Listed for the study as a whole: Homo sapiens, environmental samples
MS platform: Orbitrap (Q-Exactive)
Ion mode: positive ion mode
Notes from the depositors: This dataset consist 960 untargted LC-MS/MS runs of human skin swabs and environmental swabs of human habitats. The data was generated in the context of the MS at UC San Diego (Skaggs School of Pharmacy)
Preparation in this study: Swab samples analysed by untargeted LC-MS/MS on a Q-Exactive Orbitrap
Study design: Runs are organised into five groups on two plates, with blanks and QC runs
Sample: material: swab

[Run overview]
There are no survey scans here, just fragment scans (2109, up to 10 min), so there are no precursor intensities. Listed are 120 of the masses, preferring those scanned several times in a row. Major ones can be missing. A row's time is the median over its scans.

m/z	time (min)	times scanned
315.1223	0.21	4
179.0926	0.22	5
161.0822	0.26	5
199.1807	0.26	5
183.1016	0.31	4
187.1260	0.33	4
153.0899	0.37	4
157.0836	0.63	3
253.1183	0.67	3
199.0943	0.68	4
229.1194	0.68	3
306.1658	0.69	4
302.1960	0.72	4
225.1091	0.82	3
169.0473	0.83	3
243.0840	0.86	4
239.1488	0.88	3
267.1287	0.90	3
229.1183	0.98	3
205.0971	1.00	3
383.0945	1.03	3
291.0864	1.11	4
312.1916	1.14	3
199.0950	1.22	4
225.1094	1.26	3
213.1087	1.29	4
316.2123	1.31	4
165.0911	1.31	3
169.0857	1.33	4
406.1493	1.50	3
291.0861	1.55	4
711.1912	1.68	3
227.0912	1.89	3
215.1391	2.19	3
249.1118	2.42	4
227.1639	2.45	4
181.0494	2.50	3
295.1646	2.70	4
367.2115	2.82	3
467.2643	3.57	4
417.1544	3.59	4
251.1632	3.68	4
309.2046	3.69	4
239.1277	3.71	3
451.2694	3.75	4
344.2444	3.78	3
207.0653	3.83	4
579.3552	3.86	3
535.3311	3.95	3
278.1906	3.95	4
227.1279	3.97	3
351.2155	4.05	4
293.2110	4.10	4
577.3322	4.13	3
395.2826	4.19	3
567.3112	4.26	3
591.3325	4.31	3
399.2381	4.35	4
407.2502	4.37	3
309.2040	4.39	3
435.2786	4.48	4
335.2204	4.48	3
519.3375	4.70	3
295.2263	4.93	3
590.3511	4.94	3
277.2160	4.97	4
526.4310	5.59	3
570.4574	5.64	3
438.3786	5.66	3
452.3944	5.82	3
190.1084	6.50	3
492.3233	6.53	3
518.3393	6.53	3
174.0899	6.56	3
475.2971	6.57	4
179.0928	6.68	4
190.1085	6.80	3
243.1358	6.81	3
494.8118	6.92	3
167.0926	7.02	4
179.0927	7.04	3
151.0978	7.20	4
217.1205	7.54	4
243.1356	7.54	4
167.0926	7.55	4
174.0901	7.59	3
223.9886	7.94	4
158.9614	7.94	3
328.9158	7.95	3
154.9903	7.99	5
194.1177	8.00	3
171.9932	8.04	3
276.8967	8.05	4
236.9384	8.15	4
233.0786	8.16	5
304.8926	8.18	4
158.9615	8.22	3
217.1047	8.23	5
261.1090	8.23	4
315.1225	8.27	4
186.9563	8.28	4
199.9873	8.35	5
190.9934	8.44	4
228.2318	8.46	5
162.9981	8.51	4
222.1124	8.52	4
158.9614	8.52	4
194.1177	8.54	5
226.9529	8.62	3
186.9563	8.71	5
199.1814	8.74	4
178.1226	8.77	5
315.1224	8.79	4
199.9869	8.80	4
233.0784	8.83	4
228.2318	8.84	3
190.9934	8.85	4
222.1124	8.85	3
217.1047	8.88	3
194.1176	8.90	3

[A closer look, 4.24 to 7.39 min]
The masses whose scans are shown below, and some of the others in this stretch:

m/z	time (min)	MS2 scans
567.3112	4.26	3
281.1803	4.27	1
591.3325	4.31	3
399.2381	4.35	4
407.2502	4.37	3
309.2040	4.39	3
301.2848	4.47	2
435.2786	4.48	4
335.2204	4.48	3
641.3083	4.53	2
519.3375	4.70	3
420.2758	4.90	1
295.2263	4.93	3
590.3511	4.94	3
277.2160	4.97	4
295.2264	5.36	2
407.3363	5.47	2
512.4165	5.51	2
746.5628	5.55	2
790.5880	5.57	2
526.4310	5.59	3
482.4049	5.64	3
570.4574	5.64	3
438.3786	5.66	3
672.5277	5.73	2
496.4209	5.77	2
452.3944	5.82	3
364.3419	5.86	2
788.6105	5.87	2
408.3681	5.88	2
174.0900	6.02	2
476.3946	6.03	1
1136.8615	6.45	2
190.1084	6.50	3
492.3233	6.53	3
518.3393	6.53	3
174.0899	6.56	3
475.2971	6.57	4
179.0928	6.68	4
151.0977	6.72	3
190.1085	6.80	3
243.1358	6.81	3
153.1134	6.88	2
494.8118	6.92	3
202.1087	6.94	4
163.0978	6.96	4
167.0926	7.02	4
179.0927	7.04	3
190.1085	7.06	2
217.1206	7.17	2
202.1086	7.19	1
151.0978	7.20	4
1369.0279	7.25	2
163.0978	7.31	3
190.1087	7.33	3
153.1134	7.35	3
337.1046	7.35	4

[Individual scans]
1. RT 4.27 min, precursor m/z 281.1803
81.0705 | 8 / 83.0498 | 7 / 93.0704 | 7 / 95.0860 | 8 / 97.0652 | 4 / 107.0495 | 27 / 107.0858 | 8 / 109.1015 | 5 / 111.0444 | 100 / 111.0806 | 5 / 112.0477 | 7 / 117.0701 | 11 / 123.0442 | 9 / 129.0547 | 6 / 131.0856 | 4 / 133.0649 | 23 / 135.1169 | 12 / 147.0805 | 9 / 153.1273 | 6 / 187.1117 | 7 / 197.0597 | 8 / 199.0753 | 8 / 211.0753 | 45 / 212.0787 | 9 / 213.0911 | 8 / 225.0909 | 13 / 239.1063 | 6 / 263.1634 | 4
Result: Low-mass fragments fit 95.0860 C7H11+, 93.0704 C7H9+, 81.0705 C6H9+.

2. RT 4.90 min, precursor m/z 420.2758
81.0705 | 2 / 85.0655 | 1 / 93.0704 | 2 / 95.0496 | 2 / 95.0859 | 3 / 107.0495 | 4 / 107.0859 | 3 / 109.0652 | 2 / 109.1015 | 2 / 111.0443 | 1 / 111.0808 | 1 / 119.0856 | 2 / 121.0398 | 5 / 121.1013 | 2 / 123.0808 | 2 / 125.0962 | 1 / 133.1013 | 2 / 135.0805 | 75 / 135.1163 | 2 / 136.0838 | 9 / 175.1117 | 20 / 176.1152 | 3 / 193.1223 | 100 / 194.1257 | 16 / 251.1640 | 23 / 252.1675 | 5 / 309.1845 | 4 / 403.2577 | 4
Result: Tentatively CC(O)COc1ccc(C(C)(C)c2ccc(OCC(C)OCC(C)O)cc2)cc1 (C24H34O5, [M+NH4]+). Class: Benzene and substituted derivatives.
Peak assignments: 107.0495 C7H7O+; 135.0805 C9H11O+; 175.1117 C12H15O+; 193.1223 C12H17O2+; 251.1640 C15H23O3+
Chance of each structure for C24H34O5 [M+NH4]+: CC(O)COc1ccc(C(C)(C)c2ccc(OCC(C)OCC(C)O)cc2)cc1 (0.70); none of these (0.30)

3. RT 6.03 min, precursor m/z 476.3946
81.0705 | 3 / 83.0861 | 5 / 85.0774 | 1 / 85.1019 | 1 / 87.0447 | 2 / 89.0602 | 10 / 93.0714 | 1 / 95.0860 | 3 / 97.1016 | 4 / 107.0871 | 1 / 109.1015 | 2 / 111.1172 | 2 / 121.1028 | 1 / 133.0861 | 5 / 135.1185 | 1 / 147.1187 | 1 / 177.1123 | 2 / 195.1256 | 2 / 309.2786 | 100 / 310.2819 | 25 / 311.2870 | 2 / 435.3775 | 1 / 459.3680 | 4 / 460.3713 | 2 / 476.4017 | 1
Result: Ion formula C26H54NO6+; adduct and structure open. Some main peaks are unassigned, so the spectrum may be mixed.

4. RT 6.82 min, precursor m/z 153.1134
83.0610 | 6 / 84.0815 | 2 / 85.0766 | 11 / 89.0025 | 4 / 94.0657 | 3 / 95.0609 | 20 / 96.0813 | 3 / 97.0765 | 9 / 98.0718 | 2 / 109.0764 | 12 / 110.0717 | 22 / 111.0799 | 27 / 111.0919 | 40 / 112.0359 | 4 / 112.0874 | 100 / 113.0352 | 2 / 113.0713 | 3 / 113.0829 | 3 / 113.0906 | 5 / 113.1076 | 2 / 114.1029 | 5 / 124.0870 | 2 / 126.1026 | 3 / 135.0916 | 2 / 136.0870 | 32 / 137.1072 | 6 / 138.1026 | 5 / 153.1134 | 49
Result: Ion formula C7H13N4+; adduct and structure open.
Peak assignments: 83.0610 C4H7N2+; 85.0766 C4H9N2+; 95.0609 C5H7N2+; 97.0765 C5H9N2+; 109.0764 C6H9N2+; 110.0717 C5H8N3+; 111.0919 C6H11N2+; 112.0874 C5H10N3+; 114.1029 C5H12N3+; 136.0870 C7H10N3+; 153.1134 C7H13N4+ precursor

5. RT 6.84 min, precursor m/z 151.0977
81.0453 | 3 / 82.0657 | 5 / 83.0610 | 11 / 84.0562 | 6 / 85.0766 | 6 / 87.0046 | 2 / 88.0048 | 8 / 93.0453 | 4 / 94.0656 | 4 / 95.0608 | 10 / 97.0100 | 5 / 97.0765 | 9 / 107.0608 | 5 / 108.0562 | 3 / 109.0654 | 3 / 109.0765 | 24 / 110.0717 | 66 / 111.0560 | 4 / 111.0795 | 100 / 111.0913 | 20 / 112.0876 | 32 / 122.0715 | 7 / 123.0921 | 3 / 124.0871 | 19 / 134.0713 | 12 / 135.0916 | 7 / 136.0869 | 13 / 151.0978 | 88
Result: Ion formula C7H11N4+; adduct and structure open.
Peak assignments: 82.0657 C5H8N+; 83.0610 C4H7N2+; 84.0562 C3H6N3+; 85.0766 C4H9N2+; 93.0453 C5H5N2+; 95.0608 C5H7N2+; 97.0765 C5H9N2+; 107.0608 C6H7N2+; 109.0765 C6H9N2+; 110.0717 C5H8N3+; 111.0913 C6H11N2+; 112.0876 C5H10N3+; 122.0715 C6H8N3+; 124.0871 C6H10N3+; 134.0713 C7H8N3+; 151.0978 C7H11N4+ precursor

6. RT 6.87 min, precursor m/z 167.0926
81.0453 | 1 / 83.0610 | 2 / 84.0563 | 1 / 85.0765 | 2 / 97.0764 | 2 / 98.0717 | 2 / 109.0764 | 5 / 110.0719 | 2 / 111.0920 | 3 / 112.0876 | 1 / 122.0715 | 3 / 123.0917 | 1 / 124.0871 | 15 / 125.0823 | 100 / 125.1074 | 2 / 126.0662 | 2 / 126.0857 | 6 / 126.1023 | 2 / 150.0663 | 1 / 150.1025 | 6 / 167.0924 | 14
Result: C7H11N4O+; most likely C7H10N4O as [M+H]+. No structure assigned.
Peak assignments: 109.0764 C6H9N2+; 124.0871 C6H10N3+; 125.0823 C5H9N4+; 167.0924 C7H11N4O+ precursor
Chance of each structure for C7H10N4O [M+H]+: CC(=O)Nc1nc(C)nc(C)n1 (in silico) (0.06); CC(=O)Nc1nnc(C)c(C)n1 (in silico) (0.05); N-[6-(methylamino)pyrimidin-4-yl]acetamide, CNc1cc(NC(C)=O)ncn1 (0.04); none of these (0.85)

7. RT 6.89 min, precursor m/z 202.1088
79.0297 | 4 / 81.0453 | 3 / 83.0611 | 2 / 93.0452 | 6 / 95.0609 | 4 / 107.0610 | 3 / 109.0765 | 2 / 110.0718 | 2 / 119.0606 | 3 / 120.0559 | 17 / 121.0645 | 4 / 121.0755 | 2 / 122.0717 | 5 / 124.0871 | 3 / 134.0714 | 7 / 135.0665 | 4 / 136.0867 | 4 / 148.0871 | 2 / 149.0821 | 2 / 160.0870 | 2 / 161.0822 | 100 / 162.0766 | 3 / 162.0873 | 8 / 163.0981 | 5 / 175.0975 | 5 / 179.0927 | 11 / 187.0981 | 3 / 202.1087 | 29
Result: Ion formula C10H12N5+; adduct and structure open.
Peak assignments: 79.0297 C4H3N2+; 93.0452 C5H5N2+; 120.0559 C6H6N3+; 122.0717 C6H8N3+; 134.0714 C7H8N3+; 136.0867 C7H10N3+; 161.0822 C8H9N4+; 163.0981 C8H11N4+; 175.0975 C9H11N4+; 202.1087 C10H12N5+ precursor

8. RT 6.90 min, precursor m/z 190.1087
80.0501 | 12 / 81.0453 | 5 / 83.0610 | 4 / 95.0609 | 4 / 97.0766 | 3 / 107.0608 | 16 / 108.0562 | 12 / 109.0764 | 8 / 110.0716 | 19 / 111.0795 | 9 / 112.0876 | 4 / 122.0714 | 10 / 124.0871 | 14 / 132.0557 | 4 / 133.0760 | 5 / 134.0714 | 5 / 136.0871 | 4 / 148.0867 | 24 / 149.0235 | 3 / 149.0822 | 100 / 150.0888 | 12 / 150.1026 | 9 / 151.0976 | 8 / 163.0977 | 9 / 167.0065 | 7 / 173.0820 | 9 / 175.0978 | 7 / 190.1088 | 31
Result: Ion formula C9H12N5+; adduct and structure open.
Peak assignments: 80.0501 C5H6N+; 81.0453 C4H5N2+; 83.0610 C4H7N2+; 95.0609 C5H7N2+; 107.0608 C6H7N2+; 108.0562 C5H6N3+; 109.0764 C6H9N2+; 110.0716 C5H8N3+; 112.0876 C5H10N3+; 122.0714 C6H8N3+; 124.0871 C6H10N3+; 133.0760 C8H9N2+; 134.0714 C7H8N3+; 136.0871 C7H10N3+; 148.0867 C8H10N3+; 149.0822 C7H9N4+; 150.1026 C8H12N3+; 151.0976 C7H11N4+; 163.0977 C8H11N4+; 173.0820 C9H9N4+; 190.1088 C9H12N5+ precursor

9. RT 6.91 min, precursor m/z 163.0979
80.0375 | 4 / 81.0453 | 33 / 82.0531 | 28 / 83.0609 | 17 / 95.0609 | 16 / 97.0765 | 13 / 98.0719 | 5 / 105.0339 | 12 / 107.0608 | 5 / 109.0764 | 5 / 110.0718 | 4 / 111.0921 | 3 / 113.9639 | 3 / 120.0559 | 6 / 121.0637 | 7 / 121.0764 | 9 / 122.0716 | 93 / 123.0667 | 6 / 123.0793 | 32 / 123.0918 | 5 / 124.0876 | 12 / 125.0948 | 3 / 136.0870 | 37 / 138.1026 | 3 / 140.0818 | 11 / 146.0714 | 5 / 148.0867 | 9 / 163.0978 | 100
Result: Ion formula C8H11N4+; adduct and structure open.
Peak assignments: 81.0453 C4H5N2+; 83.0609 C4H7N2+; 95.0609 C5H7N2+; 97.0765 C5H9N2+; 98.0719 C4H8N3+; 107.0608 C6H7N2+; 109.0764 C6H9N2+; 110.0718 C5H8N3+; 120.0559 C6H6N3+; 121.0764 C7H9N2+; 122.0716 C6H8N3+; 124.0876 C6H10N3+; 136.0870 C7H10N3+; 146.0714 C8H8N3+; 163.0978 C8H11N4+ precursor

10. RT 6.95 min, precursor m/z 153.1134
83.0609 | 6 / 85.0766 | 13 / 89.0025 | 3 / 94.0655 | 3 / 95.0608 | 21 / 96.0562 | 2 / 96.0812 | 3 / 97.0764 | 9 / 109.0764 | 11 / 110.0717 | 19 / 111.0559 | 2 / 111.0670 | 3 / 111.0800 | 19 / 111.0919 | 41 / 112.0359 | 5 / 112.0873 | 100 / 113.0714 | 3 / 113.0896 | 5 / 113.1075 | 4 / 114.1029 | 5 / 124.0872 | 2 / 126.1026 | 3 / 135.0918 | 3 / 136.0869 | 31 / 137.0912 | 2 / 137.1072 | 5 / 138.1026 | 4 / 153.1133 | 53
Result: Ion formula C7H13N4+; adduct and structure open.
Peak assignments: 83.0609 C4H7N2+; 85.0766 C4H9N2+; 95.0608 C5H7N2+; 97.0764 C5H9N2+; 109.0764 C6H9N2+; 110.0717 C5H8N3+; 111.0919 C6H11N2+; 112.0873 C5H10N3+; 114.1029 C5H12N3+; 136.0869 C7H10N3+; 153.1133 C7H13N4+ precursor

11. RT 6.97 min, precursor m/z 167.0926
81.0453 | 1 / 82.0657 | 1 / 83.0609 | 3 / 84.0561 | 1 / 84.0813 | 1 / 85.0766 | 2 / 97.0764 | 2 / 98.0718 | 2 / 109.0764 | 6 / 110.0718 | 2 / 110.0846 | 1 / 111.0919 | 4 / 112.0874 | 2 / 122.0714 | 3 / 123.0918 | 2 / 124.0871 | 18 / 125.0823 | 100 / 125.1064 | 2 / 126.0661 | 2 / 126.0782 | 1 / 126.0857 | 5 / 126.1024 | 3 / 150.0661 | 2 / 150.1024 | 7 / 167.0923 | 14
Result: C7H11N4O+; most likely C7H10N4O as [M+H]+. No structure assigned. Class: Organonitrogen compounds.
Peak assignments: 109.0764 C6H9N2+; 124.0871 C6H10N3+; 125.0823 C5H9N4+; 167.0923 C7H11N4O+ precursor
Chance of each structure for C7H10N4O [M+H]+: CC(=O)Nc1nc(C)nc(C)n1 (in silico) (0.06); CC(=O)Nc1nnc(C)c(C)n1 (in silico) (0.05); N-[6-(methylamino)pyrimidin-4-yl]acetamide, CNc1cc(NC(C)=O)ncn1 (0.04); none of these (0.85)

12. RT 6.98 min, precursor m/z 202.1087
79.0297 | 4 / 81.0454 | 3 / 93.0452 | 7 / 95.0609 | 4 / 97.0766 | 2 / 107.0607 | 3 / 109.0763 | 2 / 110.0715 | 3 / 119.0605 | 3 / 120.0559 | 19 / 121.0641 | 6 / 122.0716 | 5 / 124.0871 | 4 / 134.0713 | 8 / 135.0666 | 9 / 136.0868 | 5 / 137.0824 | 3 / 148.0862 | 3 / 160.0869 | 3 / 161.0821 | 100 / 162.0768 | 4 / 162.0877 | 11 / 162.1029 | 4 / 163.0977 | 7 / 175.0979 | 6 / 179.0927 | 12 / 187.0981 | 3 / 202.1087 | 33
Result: Ion formula C10H12N5+; adduct and structure open.
Peak assignments: 79.0297 C4H3N2+; 93.0452 C5H5N2+; 95.0609 C5H7N2+; 120.0559 C6H6N3+; 122.0716 C6H8N3+; 134.0713 C7H8N3+; 135.0666 C6H7N4+; 136.0868 C7H10N3+; 161.0821 C8H9N4+; 163.0977 C8H11N4+; 175.0979 C9H11N4+; 202.1087 C10H12N5+ precursor

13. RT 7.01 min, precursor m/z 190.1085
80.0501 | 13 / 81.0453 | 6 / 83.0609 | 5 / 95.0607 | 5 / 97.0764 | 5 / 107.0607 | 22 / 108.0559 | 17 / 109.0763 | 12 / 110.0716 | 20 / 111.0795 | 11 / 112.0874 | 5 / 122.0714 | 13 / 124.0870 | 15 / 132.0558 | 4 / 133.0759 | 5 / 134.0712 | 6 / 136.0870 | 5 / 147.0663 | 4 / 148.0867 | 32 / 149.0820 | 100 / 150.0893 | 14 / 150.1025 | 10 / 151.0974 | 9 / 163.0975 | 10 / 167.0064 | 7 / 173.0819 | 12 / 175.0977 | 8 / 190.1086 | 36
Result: Ion formula C9H12N5+; adduct and structure open.
Peak assignments: 80.0501 C5H6N+; 81.0453 C4H5N2+; 83.0609 C4H7N2+; 95.0607 C5H7N2+; 97.0764 C5H9N2+; 107.0607 C6H7N2+; 108.0559 C5H6N3+; 109.0763 C6H9N2+; 110.0716 C5H8N3+; 112.0874 C5H10N3+; 122.0714 C6H8N3+; 124.0870 C6H10N3+; 132.0558 C7H6N3+; 133.0759 C8H9N2+; 134.0712 C7H8N3+; 136.0870 C7H10N3+; 148.0867 C8H10N3+; 149.0820 C7H9N4+; 150.0893 C7H10N4+•; 150.1025 C8H12N3+; 151.0974 C7H11N4+; 163.0975 C8H11N4+; 173.0819 C9H9N4+; 190.1086 C9H12N5+ precursor

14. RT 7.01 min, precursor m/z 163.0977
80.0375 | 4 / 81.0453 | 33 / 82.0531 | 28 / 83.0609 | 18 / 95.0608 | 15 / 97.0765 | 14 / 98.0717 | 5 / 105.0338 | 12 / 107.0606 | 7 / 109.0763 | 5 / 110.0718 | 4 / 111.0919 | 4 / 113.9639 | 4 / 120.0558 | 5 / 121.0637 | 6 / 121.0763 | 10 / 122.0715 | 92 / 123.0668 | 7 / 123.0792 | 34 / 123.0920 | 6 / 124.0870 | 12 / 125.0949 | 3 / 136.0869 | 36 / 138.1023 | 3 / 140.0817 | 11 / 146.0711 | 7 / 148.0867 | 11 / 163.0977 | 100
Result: Ion formula C8H11N4+; adduct and structure open.
Peak assignments: 81.0453 C4H5N2+; 83.0609 C4H7N2+; 95.0608 C5H7N2+; 97.0765 C5H9N2+; 98.0717 C4H8N3+; 107.0606 C6H7N2+; 109.0763 C6H9N2+; 110.0718 C5H8N3+; 120.0558 C6H6N3+; 121.0763 C7H9N2+; 122.0715 C6H8N3+; 124.0870 C6H10N3+; 136.0869 C7H10N3+; 146.0711 C8H8N3+; 163.0977 C8H11N4+ precursor

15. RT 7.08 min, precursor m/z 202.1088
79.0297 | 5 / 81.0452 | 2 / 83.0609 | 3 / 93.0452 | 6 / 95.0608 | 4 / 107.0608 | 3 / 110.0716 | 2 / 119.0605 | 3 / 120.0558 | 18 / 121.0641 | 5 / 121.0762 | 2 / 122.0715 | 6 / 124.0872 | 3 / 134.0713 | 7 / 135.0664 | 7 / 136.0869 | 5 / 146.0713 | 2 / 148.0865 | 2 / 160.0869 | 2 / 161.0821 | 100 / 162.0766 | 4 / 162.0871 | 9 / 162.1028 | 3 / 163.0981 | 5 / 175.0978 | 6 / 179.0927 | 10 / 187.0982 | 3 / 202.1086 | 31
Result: Ion formula C10H12N5+; adduct and structure open.
Peak assignments: 79.0297 C4H3N2+; 93.0452 C5H5N2+; 120.0558 C6H6N3+; 122.0715 C6H8N3+; 134.0713 C7H8N3+; 135.0664 C6H7N4+; 136.0869 C7H10N3+; 161.0821 C8H9N4+; 163.0981 C8H11N4+; 175.0978 C9H11N4+; 202.1086 C10H12N5+ precursor

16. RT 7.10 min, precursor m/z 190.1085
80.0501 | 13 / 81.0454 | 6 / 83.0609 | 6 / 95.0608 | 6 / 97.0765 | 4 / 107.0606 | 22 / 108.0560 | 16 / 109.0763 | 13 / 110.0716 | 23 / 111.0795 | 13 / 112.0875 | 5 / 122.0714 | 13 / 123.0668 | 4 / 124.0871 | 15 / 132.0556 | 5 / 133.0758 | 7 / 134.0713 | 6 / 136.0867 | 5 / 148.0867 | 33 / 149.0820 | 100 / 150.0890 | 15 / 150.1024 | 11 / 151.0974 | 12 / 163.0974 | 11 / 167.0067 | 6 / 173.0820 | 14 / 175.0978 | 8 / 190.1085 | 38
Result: Ion formula C9H12N5+; adduct and structure open.
Peak assignments: 80.0501 C5H6N+; 81.0454 C4H5N2+; 83.0609 C4H7N2+; 95.0608 C5H7N2+; 97.0765 C5H9N2+; 107.0606 C6H7N2+; 108.0560 C5H6N3+; 109.0763 C6H9N2+; 110.0716 C5H8N3+; 112.0875 C5H10N3+; 122.0714 C6H8N3+; 124.0871 C6H10N3+; 132.0556 C7H6N3+; 133.0758 C8H9N2+; 134.0713 C7H8N3+; 136.0867 C7H10N3+; 148.0867 C8H10N3+; 149.0820 C7H9N4+; 150.1024 C8H12N3+; 151.0974 C7H11N4+; 163.0974 C8H11N4+; 173.0820 C9H9N4+; 190.1085 C9H12N5+ precursor

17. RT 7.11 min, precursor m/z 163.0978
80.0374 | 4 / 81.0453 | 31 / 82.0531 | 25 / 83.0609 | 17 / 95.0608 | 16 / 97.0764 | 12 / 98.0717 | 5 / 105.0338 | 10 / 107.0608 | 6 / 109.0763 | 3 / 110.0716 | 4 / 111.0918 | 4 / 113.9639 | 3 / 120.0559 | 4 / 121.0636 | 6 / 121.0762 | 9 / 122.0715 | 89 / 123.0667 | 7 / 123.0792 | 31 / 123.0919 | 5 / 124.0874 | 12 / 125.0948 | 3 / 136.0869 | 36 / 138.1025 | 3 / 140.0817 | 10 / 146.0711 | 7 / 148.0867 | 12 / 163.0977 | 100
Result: Ion formula C8H11N4+; adduct and structure open.
Peak assignments: 81.0453 C4H5N2+; 83.0609 C4H7N2+; 95.0608 C5H7N2+; 97.0764 C5H9N2+; 98.0717 C4H8N3+; 107.0608 C6H7N2+; 110.0716 C5H8N3+; 120.0559 C6H6N3+; 121.0762 C7H9N2+; 122.0715 C6H8N3+; 124.0874 C6H10N3+; 136.0869 C7H10N3+; 146.0711 C8H8N3+; 163.0977 C8H11N4+ precursor

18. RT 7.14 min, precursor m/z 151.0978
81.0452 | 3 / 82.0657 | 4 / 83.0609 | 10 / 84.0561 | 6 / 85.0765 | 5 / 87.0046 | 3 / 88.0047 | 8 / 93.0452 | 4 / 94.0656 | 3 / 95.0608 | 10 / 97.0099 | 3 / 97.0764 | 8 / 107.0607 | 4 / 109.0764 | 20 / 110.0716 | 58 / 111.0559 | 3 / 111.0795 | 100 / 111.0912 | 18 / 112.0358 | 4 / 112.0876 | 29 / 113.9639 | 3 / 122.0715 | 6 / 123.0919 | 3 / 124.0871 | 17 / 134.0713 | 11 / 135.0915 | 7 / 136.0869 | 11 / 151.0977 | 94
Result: Ion formula C7H11N4+; adduct and structure open.
Peak assignments: 82.0657 C5H8N+; 83.0609 C4H7N2+; 84.0561 C3H6N3+; 85.0765 C4H9N2+; 93.0452 C5H5N2+; 95.0608 C5H7N2+; 97.0764 C5H9N2+; 109.0764 C6H9N2+; 110.0716 C5H8N3+; 111.0912 C6H11N2+; 112.0876 C5H10N3+; 122.0715 C6H8N3+; 124.0871 C6H10N3+; 134.0713 C7H8N3+; 151.0977 C7H11N4+ precursor

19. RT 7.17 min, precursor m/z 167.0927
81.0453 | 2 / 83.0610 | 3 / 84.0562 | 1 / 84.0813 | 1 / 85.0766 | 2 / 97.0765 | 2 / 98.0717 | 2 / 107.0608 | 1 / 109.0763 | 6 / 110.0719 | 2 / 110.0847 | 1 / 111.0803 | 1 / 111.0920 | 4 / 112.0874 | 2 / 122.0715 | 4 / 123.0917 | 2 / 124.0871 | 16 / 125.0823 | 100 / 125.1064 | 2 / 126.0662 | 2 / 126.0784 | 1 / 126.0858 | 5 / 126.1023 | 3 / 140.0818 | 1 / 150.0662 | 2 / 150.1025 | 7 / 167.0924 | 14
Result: C7H11N4O+; most likely C7H10N4O as [M+H]+. No structure assigned. Class: Organonitrogen compounds.
Peak assignments: 109.0763 C6H9N2+; 124.0871 C6H10N3+; 125.0823 C5H9N4+; 167.0924 C7H11N4O+ precursor
Chance of each structure for C7H10N4O [M+H]+: CC(=O)Nc1nc(C)nc(C)n1 (in silico) (0.06); CC(=O)Nc1nnc(C)c(C)n1 (in silico) (0.05); N-[6-(methylamino)pyrimidin-4-yl]acetamide, CNc1cc(NC(C)=O)ncn1 (0.04); none of these (0.85)

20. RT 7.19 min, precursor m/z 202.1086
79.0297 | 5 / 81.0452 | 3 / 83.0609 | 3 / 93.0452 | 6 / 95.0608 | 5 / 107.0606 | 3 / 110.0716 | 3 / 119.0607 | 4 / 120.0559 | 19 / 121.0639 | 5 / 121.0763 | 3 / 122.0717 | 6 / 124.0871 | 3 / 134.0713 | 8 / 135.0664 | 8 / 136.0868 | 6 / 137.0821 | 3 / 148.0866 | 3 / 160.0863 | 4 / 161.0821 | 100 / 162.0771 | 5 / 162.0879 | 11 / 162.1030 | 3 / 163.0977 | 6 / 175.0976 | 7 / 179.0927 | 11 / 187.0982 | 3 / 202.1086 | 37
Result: Ion formula C10H12N5+; adduct and structure open.
Peak assignments: 79.0297 C4H3N2+; 93.0452 C5H5N2+; 95.0608 C5H7N2+; 120.0559 C6H6N3+; 122.0717 C6H8N3+; 134.0713 C7H8N3+; 135.0664 C6H7N4+; 136.0868 C7H10N3+; 160.0863 C9H10N3+; 161.0821 C8H9N4+; 162.0771 C7H8N5+; 163.0977 C8H11N4+; 175.0976 C9H11N4+; 202.1086 C10H12N5+ precursor

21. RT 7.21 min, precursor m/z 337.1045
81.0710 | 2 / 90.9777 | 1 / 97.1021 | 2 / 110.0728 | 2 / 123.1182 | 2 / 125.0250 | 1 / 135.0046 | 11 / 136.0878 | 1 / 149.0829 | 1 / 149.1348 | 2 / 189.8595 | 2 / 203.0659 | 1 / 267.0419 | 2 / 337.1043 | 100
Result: Ion formula C18H18NaO5+; adduct and structure open.
Peak assignments: 97.1021 C7H13+; 135.0046 C5H4NaO3+; 136.0878 C9H12O+•; 337.1043 C18H18NaO5+ precursor

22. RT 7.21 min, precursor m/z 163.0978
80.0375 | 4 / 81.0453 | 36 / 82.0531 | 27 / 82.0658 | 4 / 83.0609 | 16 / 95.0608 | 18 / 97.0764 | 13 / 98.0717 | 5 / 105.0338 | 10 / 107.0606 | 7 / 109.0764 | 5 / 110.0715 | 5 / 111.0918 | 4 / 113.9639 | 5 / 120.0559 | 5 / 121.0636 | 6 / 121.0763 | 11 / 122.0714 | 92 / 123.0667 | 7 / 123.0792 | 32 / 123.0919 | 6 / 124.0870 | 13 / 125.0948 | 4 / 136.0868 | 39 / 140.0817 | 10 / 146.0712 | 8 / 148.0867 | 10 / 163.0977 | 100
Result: Ion formula C8H11N4+; adduct and structure open.
Peak assignments: 81.0453 C4H5N2+; 83.0609 C4H7N2+; 95.0608 C5H7N2+; 97.0764 C5H9N2+; 98.0717 C4H8N3+; 107.0606 C6H7N2+; 109.0764 C6H9N2+; 110.0715 C5H8N3+; 120.0559 C6H6N3+; 121.0763 C7H9N2+; 122.0714 C6H8N3+; 124.0870 C6H10N3+; 136.0868 C7H10N3+; 146.0712 C8H8N3+; 163.0977 C8H11N4+ precursor

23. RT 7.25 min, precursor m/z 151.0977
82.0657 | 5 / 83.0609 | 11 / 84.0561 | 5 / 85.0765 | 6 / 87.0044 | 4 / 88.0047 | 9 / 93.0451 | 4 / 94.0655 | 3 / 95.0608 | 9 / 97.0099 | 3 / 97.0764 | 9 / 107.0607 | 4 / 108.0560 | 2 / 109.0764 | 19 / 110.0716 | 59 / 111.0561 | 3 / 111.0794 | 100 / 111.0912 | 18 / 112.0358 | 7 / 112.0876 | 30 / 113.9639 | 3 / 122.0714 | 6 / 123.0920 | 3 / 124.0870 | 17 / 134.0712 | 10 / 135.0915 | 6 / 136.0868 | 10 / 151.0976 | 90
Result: Ion formula C7H11N4+; adduct and structure open.
Peak assignments: 82.0657 C5H8N+; 83.0609 C4H7N2+; 84.0561 C3H6N3+; 85.0765 C4H9N2+; 95.0608 C5H7N2+; 97.0764 C5H9N2+; 109.0764 C6H9N2+; 110.0716 C5H8N3+; 111.0912 C6H11N2+; 112.0876 C5H10N3+; 122.0714 C6H8N3+; 124.0870 C6H10N3+; 134.0712 C7H8N3+; 151.0976 C7H11N4+ precursor

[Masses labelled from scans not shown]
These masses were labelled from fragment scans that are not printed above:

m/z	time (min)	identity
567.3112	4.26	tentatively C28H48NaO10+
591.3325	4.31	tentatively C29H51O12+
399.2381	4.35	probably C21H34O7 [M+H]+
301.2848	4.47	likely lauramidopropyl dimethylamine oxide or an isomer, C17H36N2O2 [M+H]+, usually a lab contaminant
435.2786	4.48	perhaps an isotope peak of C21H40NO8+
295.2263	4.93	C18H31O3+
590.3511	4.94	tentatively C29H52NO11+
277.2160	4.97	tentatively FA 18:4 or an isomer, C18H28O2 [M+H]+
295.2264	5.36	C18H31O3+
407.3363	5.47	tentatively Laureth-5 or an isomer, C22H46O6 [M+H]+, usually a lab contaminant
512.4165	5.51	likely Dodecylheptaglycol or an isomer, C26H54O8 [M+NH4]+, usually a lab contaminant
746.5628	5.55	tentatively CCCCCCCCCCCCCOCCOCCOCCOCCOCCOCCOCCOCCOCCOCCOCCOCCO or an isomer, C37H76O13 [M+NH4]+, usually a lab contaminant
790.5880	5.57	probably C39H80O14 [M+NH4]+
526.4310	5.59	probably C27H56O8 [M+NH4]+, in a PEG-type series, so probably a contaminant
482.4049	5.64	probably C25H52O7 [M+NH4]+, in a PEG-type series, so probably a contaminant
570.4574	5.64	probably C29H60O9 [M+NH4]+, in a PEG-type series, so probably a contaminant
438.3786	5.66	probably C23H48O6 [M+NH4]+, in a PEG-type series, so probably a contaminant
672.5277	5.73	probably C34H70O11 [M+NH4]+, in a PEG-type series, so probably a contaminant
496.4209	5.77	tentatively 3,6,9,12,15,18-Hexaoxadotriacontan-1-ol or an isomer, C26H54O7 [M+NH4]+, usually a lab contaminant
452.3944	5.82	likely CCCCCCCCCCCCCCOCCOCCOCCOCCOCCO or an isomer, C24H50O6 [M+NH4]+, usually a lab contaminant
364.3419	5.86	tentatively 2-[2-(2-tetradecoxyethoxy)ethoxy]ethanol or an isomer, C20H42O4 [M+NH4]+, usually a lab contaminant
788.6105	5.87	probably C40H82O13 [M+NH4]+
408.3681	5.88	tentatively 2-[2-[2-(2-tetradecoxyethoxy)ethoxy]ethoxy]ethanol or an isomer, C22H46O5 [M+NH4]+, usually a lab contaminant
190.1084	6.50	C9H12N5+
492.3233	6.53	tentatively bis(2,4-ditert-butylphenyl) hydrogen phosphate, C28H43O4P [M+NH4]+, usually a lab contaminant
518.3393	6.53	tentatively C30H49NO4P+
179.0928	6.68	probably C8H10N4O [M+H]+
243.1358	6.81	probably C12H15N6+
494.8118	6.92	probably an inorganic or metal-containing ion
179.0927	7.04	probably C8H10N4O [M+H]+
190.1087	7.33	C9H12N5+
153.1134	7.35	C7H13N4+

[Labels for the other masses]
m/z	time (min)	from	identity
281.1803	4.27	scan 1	no label
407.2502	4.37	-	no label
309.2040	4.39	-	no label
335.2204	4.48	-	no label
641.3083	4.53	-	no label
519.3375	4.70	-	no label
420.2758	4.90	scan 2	tentatively CC(O)COc1ccc(C(C)(C)c2ccc(OCC(C)OCC(C)O)cc2)cc1, C24H34O5 [M+NH4]+, usually a lab contaminant
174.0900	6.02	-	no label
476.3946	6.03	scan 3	probably C26H54NO6+ (the spectrum may be mixed)
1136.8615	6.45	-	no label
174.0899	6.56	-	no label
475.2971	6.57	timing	probably [M+H]+ of the molecule that gives 492.3233 (C28H43O4P), usually a lab contaminant
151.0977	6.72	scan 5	C7H11N4+
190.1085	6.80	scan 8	C9H12N5+
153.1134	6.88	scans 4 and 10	C7H13N4+
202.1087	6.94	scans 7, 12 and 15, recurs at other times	C10H12N5+ (perhaps background, or a peak's tail)
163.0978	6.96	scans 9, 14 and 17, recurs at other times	C8H11N4+ (perhaps background, or a peak's tail)
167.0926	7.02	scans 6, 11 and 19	probably C7H10N4O [M+H]+
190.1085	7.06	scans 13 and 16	C9H12N5+
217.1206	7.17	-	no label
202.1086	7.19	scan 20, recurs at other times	C10H12N5+ (perhaps background, or a peak's tail)
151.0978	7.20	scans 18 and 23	C7H11N4+
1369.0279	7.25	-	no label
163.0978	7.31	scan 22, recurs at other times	C8H11N4+ (perhaps background, or a peak's tail)
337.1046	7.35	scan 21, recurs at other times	C18H18NaO5+ (perhaps background, or a peak's tail)

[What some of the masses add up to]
- At 6.53 min, 2 masses probably come from one molecule, tentatively bis(2,4-ditert-butylphenyl) hydrogen phosphate (C28H43O4P), usually a lab contaminant: 492.3233 [M+NH4]+ and 475.2971 [M+H]+.